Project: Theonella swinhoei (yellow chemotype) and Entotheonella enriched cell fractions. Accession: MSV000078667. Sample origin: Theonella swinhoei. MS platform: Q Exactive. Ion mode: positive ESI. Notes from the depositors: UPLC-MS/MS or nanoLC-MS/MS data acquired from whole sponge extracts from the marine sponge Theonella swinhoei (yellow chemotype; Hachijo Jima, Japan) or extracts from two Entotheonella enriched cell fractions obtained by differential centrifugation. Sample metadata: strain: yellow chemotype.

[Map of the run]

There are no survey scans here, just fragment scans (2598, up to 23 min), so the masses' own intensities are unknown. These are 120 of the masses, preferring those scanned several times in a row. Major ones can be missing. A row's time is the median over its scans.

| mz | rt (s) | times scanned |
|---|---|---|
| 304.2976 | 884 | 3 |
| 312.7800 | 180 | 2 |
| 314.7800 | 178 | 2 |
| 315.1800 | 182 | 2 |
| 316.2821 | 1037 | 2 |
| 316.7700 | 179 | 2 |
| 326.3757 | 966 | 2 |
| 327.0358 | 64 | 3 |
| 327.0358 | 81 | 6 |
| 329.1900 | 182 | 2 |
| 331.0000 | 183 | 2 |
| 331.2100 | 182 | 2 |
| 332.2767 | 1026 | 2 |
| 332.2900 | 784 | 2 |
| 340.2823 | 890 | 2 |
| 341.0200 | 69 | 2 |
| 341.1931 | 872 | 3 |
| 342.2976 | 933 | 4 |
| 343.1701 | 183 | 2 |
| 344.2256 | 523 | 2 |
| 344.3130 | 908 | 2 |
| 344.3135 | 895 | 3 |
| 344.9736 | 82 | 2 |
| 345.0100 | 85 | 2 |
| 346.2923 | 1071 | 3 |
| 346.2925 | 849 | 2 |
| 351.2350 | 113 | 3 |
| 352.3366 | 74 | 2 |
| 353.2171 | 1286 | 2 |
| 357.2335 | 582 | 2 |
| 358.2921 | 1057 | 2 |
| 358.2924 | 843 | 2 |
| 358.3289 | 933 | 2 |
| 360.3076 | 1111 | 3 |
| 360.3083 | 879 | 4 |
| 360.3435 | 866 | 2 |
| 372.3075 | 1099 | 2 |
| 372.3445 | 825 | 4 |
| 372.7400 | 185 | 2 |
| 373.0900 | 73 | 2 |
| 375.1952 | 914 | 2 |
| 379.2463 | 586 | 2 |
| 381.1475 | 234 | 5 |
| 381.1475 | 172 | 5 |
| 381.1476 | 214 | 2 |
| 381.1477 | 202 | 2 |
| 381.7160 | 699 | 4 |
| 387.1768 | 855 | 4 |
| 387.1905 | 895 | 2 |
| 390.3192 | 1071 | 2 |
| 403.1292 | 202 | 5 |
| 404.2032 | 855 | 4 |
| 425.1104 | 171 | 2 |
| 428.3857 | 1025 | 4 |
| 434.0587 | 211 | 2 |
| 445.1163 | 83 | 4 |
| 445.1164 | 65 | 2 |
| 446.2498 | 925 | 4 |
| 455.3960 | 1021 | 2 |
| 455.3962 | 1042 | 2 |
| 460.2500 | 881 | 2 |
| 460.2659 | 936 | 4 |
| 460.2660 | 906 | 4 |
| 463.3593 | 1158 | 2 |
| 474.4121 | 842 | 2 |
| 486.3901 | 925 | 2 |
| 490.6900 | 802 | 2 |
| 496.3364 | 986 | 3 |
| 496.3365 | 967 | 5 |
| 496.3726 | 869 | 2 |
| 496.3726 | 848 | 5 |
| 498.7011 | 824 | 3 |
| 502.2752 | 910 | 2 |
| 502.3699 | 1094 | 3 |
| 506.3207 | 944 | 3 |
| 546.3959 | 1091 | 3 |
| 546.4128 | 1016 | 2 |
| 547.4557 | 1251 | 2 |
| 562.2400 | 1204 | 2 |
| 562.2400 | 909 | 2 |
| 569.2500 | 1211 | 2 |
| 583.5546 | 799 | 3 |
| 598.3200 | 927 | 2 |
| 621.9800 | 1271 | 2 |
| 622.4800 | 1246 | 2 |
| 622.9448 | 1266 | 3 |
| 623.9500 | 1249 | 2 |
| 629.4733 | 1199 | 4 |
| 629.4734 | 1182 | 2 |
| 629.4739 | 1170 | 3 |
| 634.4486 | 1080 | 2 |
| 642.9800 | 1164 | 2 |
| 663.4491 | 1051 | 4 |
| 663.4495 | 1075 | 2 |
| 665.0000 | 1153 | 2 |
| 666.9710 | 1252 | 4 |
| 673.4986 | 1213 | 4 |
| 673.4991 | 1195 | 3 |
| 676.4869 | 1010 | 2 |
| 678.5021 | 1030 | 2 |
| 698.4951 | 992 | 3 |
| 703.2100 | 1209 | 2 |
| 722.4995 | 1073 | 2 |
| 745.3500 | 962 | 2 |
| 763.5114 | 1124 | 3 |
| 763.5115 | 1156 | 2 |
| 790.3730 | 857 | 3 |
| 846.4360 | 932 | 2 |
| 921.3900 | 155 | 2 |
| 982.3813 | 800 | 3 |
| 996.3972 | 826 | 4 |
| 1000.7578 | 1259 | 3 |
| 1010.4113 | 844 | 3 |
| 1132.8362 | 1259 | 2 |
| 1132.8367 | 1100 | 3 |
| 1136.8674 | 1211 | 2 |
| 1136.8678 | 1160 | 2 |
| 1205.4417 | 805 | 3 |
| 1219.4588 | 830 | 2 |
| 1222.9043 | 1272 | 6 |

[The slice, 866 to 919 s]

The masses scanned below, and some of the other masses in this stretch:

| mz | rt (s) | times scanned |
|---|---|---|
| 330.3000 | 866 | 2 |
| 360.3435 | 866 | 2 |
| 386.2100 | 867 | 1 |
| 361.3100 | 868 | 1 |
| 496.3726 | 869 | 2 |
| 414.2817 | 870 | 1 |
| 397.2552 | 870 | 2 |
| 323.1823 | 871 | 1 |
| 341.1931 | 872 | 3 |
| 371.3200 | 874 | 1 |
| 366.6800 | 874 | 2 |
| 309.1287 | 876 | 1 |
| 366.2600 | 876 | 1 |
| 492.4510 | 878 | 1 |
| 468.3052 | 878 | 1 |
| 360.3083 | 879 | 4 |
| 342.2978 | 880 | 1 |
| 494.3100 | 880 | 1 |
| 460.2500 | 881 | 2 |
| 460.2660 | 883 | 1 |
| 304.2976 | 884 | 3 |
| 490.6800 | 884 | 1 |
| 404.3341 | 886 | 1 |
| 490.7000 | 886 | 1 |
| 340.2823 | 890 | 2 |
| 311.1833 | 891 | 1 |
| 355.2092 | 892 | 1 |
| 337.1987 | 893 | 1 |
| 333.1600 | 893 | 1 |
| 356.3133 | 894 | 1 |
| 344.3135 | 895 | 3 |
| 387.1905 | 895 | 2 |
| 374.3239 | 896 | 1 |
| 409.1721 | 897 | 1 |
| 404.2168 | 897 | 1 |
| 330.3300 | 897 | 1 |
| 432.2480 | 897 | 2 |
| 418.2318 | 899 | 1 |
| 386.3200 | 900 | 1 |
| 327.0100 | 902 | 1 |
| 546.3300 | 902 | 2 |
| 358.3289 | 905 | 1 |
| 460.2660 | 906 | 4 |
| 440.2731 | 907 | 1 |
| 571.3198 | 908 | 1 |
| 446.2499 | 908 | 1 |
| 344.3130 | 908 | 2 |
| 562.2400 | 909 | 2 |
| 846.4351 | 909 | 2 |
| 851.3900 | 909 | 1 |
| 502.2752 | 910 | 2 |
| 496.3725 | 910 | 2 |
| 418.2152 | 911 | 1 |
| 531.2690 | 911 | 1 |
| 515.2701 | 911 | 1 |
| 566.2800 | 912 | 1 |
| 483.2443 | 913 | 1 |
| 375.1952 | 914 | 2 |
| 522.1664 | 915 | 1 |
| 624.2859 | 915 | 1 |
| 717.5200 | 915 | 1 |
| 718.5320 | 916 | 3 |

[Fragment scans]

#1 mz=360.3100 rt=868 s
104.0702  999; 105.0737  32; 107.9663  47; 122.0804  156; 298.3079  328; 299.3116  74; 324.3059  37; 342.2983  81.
C20H42NO4+; most likely C20H41NO4 as [M+H]+. No structure assigned. A better scan would help confirm this. Estimated probability 0.75.
Peak formulas, by exact mass: 104.0702 C4H10NO2+; 122.0804 C4H12NO3+; 298.3079 C19H40NO+ loss of CH2O3; 342.2983 C20H40NO3+ loss of H2O
Chance of each structure for C20H41NO4 [M+H]+: [2-amino-3-hydroxy-2-(hydroxymethyl)propyl] hexadecanoate, CCCCCCCCCCCCCCCC(=O)OCC(N)(CO)CO (0.33); [bis(2-hydroxyethyl)amino] hexadecanoate, CCCCCCCCCCCCCCCC(=O)ON(CCO)CCO (0.05); other (0.62)

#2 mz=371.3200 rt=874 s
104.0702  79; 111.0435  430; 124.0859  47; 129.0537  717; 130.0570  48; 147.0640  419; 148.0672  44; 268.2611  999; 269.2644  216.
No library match. No formula scored well. By mass alone: 111.0435 C6H7O2+, 104.0702 C4H10NO2+.

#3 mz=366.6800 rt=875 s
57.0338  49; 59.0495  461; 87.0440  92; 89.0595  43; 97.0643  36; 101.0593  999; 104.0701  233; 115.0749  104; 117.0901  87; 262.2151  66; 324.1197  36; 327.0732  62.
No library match. No formula scored well. By mass alone: 115.0749 C6H11O2+, 104.0701 C4H10NO2+, 101.0593 C5H9O2+, 87.0440 C4H7O2+, 59.0495 C3H7O+.

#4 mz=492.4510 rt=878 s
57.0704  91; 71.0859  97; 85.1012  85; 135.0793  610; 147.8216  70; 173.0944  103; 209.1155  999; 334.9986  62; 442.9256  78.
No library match. No formula scored well. By mass alone: 85.1012 C6H13+, 71.0859 C5H11+.

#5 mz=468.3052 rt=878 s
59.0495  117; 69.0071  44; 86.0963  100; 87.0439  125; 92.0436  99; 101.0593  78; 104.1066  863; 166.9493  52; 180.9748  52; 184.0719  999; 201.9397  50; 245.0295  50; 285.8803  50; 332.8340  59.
[M+H]+ of LPC 14:0, C22H46NO7P (rule-based lipid annotation).
Peak formulas, by exact mass: 59.0495 C3H7O+; 86.0963 C5H12N+; 87.0439 C4H7O2+; 101.0593 C5H9O2+; 104.1066 C5H14NO+; 184.0719 C5H15NO4P+

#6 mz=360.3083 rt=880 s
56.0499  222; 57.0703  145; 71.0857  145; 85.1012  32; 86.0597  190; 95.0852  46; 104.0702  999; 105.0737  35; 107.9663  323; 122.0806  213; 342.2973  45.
C20H42NO4+; most likely C20H41NO4 as [M+H]+. No structure assigned. Estimated probability 0.95.
Peak formulas, by exact mass: 56.0499 C3H6N+; 57.0703 C4H9+; 71.0857 C5H11+; 86.0597 C4H8NO+; 95.0852 C7H11+; 104.0702 C4H10NO2+; 122.0806 C4H12NO3+; 342.2973 C20H40NO3+ loss of H2O
Chance of each structure for C20H41NO4 [M+H]+: [2-amino-3-hydroxy-2-(hydroxymethyl)propyl] hexadecanoate, CCCCCCCCCCCCCCCC(=O)OCC(N)(CO)CO (0.26); [bis(2-hydroxyethyl)amino] hexadecanoate, CCCCCCCCCCCCCCCC(=O)ON(CCO)CCO (0.07); other (0.67)

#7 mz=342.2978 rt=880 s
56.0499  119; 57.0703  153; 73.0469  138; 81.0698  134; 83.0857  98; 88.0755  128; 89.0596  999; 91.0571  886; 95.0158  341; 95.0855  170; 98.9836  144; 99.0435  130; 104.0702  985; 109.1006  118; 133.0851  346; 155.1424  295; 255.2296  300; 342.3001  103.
The ion is C20H40NO3+. Estimated probability 0.95.
Peak formulas, by exact mass: 56.0499 C3H6N+; 57.0703 C4H9+; 81.0698 C6H9+; 83.0857 C6H11+; 88.0755 C4H10NO+; 95.0855 C7H11+; 99.0435 C5H7O2+; 104.0702 C4H10NO2+; 109.1006 C8H13+; 155.1424 C10H19O+ loss of C10H21NO2; 255.2296 C16H31O2+ loss of C4H9NO; 342.3001 precursor

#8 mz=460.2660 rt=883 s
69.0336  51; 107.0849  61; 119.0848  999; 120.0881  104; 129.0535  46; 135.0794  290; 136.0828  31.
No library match. No formula scored well. By mass alone: 119.0848 C9H11+, 107.0849 C8H11+, 69.0336 C4H5O+.

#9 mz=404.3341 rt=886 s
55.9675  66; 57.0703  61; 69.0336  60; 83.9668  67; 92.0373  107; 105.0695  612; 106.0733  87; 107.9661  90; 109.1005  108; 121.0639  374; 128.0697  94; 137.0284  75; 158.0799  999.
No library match. Tentative formulas, best first: C22H46NO5+ 0.83. Assuming C22H46NO5+: assigned ions: 158.0799 C7H12NO3+, 121.0639 C8H9O+, 109.1005 C8H13+, 105.0695 C8H9+, 69.0336 C4H5O+, 57.0703 C4H9+.

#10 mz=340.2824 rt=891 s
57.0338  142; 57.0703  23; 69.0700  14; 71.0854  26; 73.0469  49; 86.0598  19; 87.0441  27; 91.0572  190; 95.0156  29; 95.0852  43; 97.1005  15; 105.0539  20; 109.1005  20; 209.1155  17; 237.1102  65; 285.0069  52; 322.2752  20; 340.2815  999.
The ion is C20H38NO3+.

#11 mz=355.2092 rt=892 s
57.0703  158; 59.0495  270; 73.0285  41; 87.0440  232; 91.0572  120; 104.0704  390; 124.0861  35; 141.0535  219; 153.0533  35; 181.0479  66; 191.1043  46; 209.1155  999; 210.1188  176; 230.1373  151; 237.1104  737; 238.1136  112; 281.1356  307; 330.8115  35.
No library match. No formula scored well. By mass alone: 104.0704 C4H10NO2+, 87.0440 C4H7O2+, 59.0495 C3H7O+, 57.0703 C4H9+.

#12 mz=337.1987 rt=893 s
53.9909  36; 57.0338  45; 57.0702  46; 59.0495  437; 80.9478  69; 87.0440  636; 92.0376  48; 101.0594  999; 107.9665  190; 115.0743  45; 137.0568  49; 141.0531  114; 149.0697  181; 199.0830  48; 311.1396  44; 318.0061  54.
Ion formula probably C19H29O5+. Estimated probability 0.61.
Peak formulas, by exact mass: 57.0338 C3H5O+; 57.0702 C4H9+; 59.0495 C3H7O+; 87.0440 C4H7O2+; 101.0594 C5H9O2+; 115.0743 C6H11O2+; 141.0531 C7H9O3+ loss of C12H20O2
Chance of each structure for C19H28O5 [M+H]+: (4-methoxy-4-oxobutyl) 4-heptoxybenzoate, CCCCCCCOc1ccc(C(=O)OCCCC(=O)OC)cc1 (0.13); CCC(=O)CCc1c(C)c(O)c(C)c(C)c1OCCCCC(=O)O (0.05); other (0.82)

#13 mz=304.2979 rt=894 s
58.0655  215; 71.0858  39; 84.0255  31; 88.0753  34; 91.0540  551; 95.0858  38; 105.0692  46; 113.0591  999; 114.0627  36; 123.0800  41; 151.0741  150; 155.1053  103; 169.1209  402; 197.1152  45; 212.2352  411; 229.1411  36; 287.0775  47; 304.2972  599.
The ion is C21H38N+.

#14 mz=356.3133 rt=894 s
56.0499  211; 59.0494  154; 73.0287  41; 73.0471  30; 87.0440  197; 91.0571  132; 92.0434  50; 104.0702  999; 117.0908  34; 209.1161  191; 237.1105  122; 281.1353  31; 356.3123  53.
C21H42NO3+; most likely C21H41NO3 as [M+H]+. No structure assigned. Estimated probability 0.75. Class: Carboxylic acids and derivatives.
Peak formulas, by exact mass: 56.0499 C3H6N+; 59.0494 C3H7O+; 73.0287 C3H5O2+; 87.0440 C4H7O2+; 104.0702 C4H10NO2+; 356.3123 precursor
Chance of each structure for C21H41NO3 [M+H]+: CCCCCCCCCCCCCCCCC(=O)NC(CC)C(=O)O (in silico) (0.10); other (0.90)

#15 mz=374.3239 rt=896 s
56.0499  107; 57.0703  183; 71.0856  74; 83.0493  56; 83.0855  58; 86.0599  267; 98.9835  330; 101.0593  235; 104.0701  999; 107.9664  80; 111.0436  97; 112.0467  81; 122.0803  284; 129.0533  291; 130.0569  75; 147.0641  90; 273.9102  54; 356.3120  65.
C21H44NO4+; most likely C21H43NO4 as [M+H]+. No structure assigned. Estimated probability 0.94. Class: Fatty Acyls.
Peak formulas, by exact mass: 56.0499 C3H6N+; 57.0703 C4H9+; 71.0856 C5H11+; 83.0493 C5H7O+; 83.0855 C6H11+; 86.0599 C4H8NO+; 101.0593 C5H9O2+; 104.0701 C4H10NO2+; 111.0436 C6H7O2+; 122.0803 C4H12NO3+; 129.0533 C6H9O3+; 147.0641 C6H11O4+
Chance of each structure for C21H43NO4 [M+H]+: CCCCCCCCCCCCCCCCC(=O)ON(CCO)CCO (in silico) (0.18); CCCCCCCCCCCCCCCCC(=O)NC(CO)(CO)CO (0.05); CCCCCCCCCCCCCCCCC(=O)OCC(N)(CO)CO (in silico) (0.04); other (0.73)

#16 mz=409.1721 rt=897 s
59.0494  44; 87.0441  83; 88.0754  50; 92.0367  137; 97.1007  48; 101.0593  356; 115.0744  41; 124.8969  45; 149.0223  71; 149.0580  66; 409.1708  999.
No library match. Tentative formulas, best first: C23H25N2O5+ 0.33. By mass alone: 101.0593 C5H9O2+, 97.1007 C7H13+, 88.0754 C4H10NO+, 87.0441 C4H7O2+, 59.0494 C3H7O+.

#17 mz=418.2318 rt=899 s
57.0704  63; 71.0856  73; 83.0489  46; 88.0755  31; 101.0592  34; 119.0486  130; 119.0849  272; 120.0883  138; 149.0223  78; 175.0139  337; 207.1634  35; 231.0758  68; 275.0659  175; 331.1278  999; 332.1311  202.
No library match. Tentative formulas, best first: C20H37NO6P+ 0.50. By mass alone: 119.0849 C9H11+, 71.0856 C5H11+.

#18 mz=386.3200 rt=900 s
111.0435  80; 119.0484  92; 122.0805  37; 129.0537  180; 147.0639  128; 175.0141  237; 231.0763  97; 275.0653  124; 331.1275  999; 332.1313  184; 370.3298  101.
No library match. No formula scored well. By mass alone: 129.0537 C6H9O3+, 111.0435 C6H7O2+.

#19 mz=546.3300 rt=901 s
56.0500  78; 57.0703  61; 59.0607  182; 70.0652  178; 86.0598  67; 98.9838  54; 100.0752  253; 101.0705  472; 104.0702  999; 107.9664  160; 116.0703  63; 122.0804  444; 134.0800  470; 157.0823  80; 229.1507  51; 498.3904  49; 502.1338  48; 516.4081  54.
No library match. No formula scored well. By mass alone: 134.0800 C5H12NO3+, 122.0804 C4H12NO3+, 116.0703 C5H10NO2+, 104.0702 C4H10NO2+, 101.0705 C4H9N2O+, 100.0752 C5H10NO+, 86.0598 C4H8NO+, 70.0652 C4H8N+, 59.0607 C2H7N2+, 57.0703 C4H9+. Commonly read as 70.0652 (proline immonium), though other structures fit.

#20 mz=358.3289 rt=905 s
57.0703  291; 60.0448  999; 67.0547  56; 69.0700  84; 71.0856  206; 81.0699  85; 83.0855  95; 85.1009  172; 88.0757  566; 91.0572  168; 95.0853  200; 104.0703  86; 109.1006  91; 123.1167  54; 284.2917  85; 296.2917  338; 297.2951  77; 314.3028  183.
The ion is C21H44NO3+. Estimated probability 0.99.
Peak formulas, by exact mass: 57.0703 C4H9+; 60.0448 C2H6NO+; 67.0547 C5H7+; 69.0700 C5H9+; 71.0856 C5H11+; 81.0699 C6H9+; 83.0855 C6H11+; 85.1009 C6H13+; 88.0757 C4H10NO+; 95.0853 C7H11+; 104.0703 C4H10NO2+; 109.1006 C8H13+; 123.1167 C9H15+; 314.3028 C19H40NO2+ loss of C2H4O

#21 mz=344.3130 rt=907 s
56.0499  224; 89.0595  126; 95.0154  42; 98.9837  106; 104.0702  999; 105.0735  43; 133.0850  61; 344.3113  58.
The ion is C20H42NO3+. Estimated probability 0.98.
Peak formulas, by exact mass: 56.0499 C3H6N+; 104.0702 C4H10NO2+; 344.3113 precursor

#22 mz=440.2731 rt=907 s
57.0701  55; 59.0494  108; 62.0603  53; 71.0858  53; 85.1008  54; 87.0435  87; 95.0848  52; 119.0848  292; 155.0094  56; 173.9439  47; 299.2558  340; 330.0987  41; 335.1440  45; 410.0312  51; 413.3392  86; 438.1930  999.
Lipid: LPE 15:0 (C20H42NO7P, [M+H]+).
Peak formulas, by exact mass: 57.0701 C4H9+; 59.0494 C3H7O+; 62.0603 C2H8NO+; 71.0858 C5H11+; 85.1008 C6H13+; 87.0435 C4H7O2+; 95.0848 C7H11+; 119.0848 C9H11+; 155.0094 C3H8O5P+; 299.2558 C18H35O3+ loss of C2H8NO4P

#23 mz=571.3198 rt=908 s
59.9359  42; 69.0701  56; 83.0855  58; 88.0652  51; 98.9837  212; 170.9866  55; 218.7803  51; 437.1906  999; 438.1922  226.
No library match. No formula scored well. By mass alone: 83.0855 C6H11+, 69.0701 C5H9+.

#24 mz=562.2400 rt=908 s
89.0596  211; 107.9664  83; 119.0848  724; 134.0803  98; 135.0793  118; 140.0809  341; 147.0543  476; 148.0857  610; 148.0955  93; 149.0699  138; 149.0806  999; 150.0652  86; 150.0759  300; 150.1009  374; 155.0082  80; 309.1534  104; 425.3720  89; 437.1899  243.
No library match. No formula scored well. By mass alone: 148.0955 C6H14NO3+, 148.0857 C8H10N3+, 140.0809 C6H10N3O+, 134.0803 C5H12NO3+, 119.0848 C9H11+, 89.0596 C4H9O2+. Commonly read as 89.0596 (polyethylene glycol unit), though other structures fit.

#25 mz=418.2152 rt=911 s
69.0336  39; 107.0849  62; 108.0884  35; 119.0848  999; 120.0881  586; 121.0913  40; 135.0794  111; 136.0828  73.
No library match. Tentative formulas, best first: C18H32N3O8+ 0.48. By mass alone: 119.0848 C9H11+, 107.0849 C8H11+.

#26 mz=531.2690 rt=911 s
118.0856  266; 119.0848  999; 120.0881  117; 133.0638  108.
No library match. No formula scored well. By mass alone: 119.0848 C9H11+, 118.0856 C5H12NO2+.

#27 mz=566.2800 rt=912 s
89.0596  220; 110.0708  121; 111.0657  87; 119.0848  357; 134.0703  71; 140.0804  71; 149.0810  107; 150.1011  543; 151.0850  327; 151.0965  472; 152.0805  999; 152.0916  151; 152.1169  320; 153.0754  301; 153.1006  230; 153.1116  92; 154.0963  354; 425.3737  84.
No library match. No formula scored well. By mass alone: 154.0963 C7H12N3O+, 152.1169 C8H14N3+, 152.0805 C7H10N3O+, 150.1011 C8H12N3+, 140.0804 C6H10N3O+, 134.0703 C7H8N3+, 119.0848 C9H11+, 111.0657 C4H7N4+, 110.0708 C5H8N3+, 89.0596 C4H9O2+. Commonly read as 89.0596 (polyethylene glycol unit), though other structures fit.

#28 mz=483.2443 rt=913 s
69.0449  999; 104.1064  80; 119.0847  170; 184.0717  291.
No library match. No formula scored well. By mass alone: 119.0847 C9H11+, 104.1064 C5H14NO+, 69.0449 C3H5N2+.

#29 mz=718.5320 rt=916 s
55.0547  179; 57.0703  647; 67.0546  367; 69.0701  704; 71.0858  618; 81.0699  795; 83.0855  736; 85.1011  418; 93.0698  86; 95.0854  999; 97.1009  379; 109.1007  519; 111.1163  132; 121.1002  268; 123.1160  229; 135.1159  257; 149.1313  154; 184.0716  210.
The ion is C39H77NO8P+. Estimated probability 0.99. Class: Glycerophospholipids.
Peak formulas, by exact mass: 55.0547 C4H7+; 57.0703 C4H9+; 67.0546 C5H7+; 69.0701 C5H9+; 71.0858 C5H11+; 81.0699 C6H9+; 83.0855 C6H11+; 85.1011 C6H13+; 93.0698 C7H9+; 95.0854 C7H11+; 97.1009 C7H13+; 109.1007 C8H13+; 111.1163 C8H15+; 121.1002 C9H13+; 123.1160 C9H15+; 135.1159 C10H15+; 149.1313 C11H17+; 184.0716 C5H15NO4P+

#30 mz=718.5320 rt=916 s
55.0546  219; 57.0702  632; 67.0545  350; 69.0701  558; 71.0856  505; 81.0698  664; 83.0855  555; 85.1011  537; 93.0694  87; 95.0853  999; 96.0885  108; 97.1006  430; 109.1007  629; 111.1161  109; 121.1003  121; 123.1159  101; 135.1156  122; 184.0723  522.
phosphatidylcholine; PC 31:1; C39H76NO8P; [M+H]+.
Peak formulas, by exact mass: 55.0546 C4H7+; 57.0702 C4H9+; 67.0545 C5H7+; 69.0701 C5H9+; 71.0856 C5H11+; 81.0698 C6H9+; 83.0855 C6H11+; 85.1011 C6H13+; 93.0694 C7H9+; 95.0853 C7H11+; 97.1006 C7H13+; 109.1007 C8H13+; 111.1161 C8H15+; 121.1003 C9H13+; 123.1159 C9H15+; 135.1156 C10H15+; 184.0723 C5H15NO4P+

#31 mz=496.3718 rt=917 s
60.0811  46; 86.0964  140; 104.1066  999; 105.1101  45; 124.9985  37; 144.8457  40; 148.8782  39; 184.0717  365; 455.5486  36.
Likely the lipid LPC O-17:0 (C25H54NO6P, [M+H]+). Estimated probability 0.79.
Peak formulas, by exact mass: 60.0811 C3H10N+; 86.0964 C5H12N+; 104.1066 C5H14NO+; 184.0717 C5H15NO4P+

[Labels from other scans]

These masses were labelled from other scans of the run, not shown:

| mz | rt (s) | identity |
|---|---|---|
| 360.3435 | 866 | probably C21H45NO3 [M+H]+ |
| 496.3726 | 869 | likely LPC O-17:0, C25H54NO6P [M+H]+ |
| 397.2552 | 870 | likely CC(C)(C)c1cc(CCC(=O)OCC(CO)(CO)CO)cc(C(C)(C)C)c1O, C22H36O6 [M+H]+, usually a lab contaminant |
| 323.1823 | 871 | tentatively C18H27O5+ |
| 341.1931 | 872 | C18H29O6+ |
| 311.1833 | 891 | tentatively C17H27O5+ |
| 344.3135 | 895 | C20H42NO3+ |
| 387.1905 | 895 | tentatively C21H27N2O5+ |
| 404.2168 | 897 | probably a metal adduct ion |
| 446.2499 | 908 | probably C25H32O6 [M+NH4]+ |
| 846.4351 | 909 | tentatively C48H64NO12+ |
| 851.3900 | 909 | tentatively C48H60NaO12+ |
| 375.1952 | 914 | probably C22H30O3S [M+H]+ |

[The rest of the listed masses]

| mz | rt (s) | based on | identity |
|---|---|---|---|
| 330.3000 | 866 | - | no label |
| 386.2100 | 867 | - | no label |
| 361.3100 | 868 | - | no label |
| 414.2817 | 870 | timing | probably [M+NH4]+ of the molecule that gives 397.2552 (C22H36O6), usually a lab contaminant |
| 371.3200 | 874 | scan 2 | no label |
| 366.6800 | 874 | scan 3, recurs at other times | no label (perhaps background, or a peak's tail) |
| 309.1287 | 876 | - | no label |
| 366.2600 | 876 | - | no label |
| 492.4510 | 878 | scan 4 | no label |
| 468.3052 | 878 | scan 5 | LPC 14:0, C22H46NO7P [M+H]+ |
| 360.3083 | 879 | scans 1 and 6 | probably C20H41NO4 [M+H]+ |
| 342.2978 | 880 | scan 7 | C20H40NO3+ |
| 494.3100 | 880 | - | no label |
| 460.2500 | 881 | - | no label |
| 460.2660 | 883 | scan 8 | no label |
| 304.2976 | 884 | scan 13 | probably C21H38N+ |
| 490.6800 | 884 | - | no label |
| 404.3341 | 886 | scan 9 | no label |
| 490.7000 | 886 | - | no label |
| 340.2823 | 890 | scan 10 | probably C20H38NO3+ |
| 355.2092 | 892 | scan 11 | no label |
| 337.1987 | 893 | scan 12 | tentatively C19H29O5+ |
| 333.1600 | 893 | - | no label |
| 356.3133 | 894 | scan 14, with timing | probably [M+H-H2O]+ of the molecule that gives 374.3239 (C21H43NO4) |
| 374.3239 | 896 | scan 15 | probably C21H43NO4 [M+H]+ |
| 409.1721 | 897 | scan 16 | no label |
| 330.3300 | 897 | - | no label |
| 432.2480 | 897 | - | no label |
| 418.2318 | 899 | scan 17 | no label |
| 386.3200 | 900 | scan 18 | no label |
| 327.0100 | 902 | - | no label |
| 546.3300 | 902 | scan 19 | no label |
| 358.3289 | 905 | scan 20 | C21H44NO3+ |
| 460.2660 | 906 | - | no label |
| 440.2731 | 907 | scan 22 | LPE 15:0, C20H42NO7P [M+H]+ |
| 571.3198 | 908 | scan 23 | no label |
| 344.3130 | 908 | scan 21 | C20H42NO3+ |
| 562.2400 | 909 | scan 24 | no label |
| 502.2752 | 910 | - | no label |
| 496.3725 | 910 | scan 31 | likely LPC O-17:0, C25H54NO6P [M+H]+ |
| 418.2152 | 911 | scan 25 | no label |
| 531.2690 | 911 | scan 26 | no label |
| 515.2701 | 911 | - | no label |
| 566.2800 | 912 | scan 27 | no label |
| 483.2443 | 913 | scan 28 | no label |
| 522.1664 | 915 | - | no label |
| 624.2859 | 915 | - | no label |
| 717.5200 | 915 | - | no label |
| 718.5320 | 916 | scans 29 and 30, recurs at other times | PC 31:1, C39H76NO8P [M+H]+ (perhaps background, or a peak's tail) |

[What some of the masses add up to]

- At 870 s, 2 masses probably come from one molecule, likely CC(C)(C)c1cc(CCC(=O)OCC(CO)(CO)CO)cc(C(C)(C)C)c1O (C22H36O6), usually a lab contaminant: 397.2552 [M+H]+ and 414.2817 [M+NH4]+.
- At 896 s, 2 masses probably come from one molecule, C21H43NO4: 374.3239 [M+H]+ and 356.3133 [M+H-H2O]+.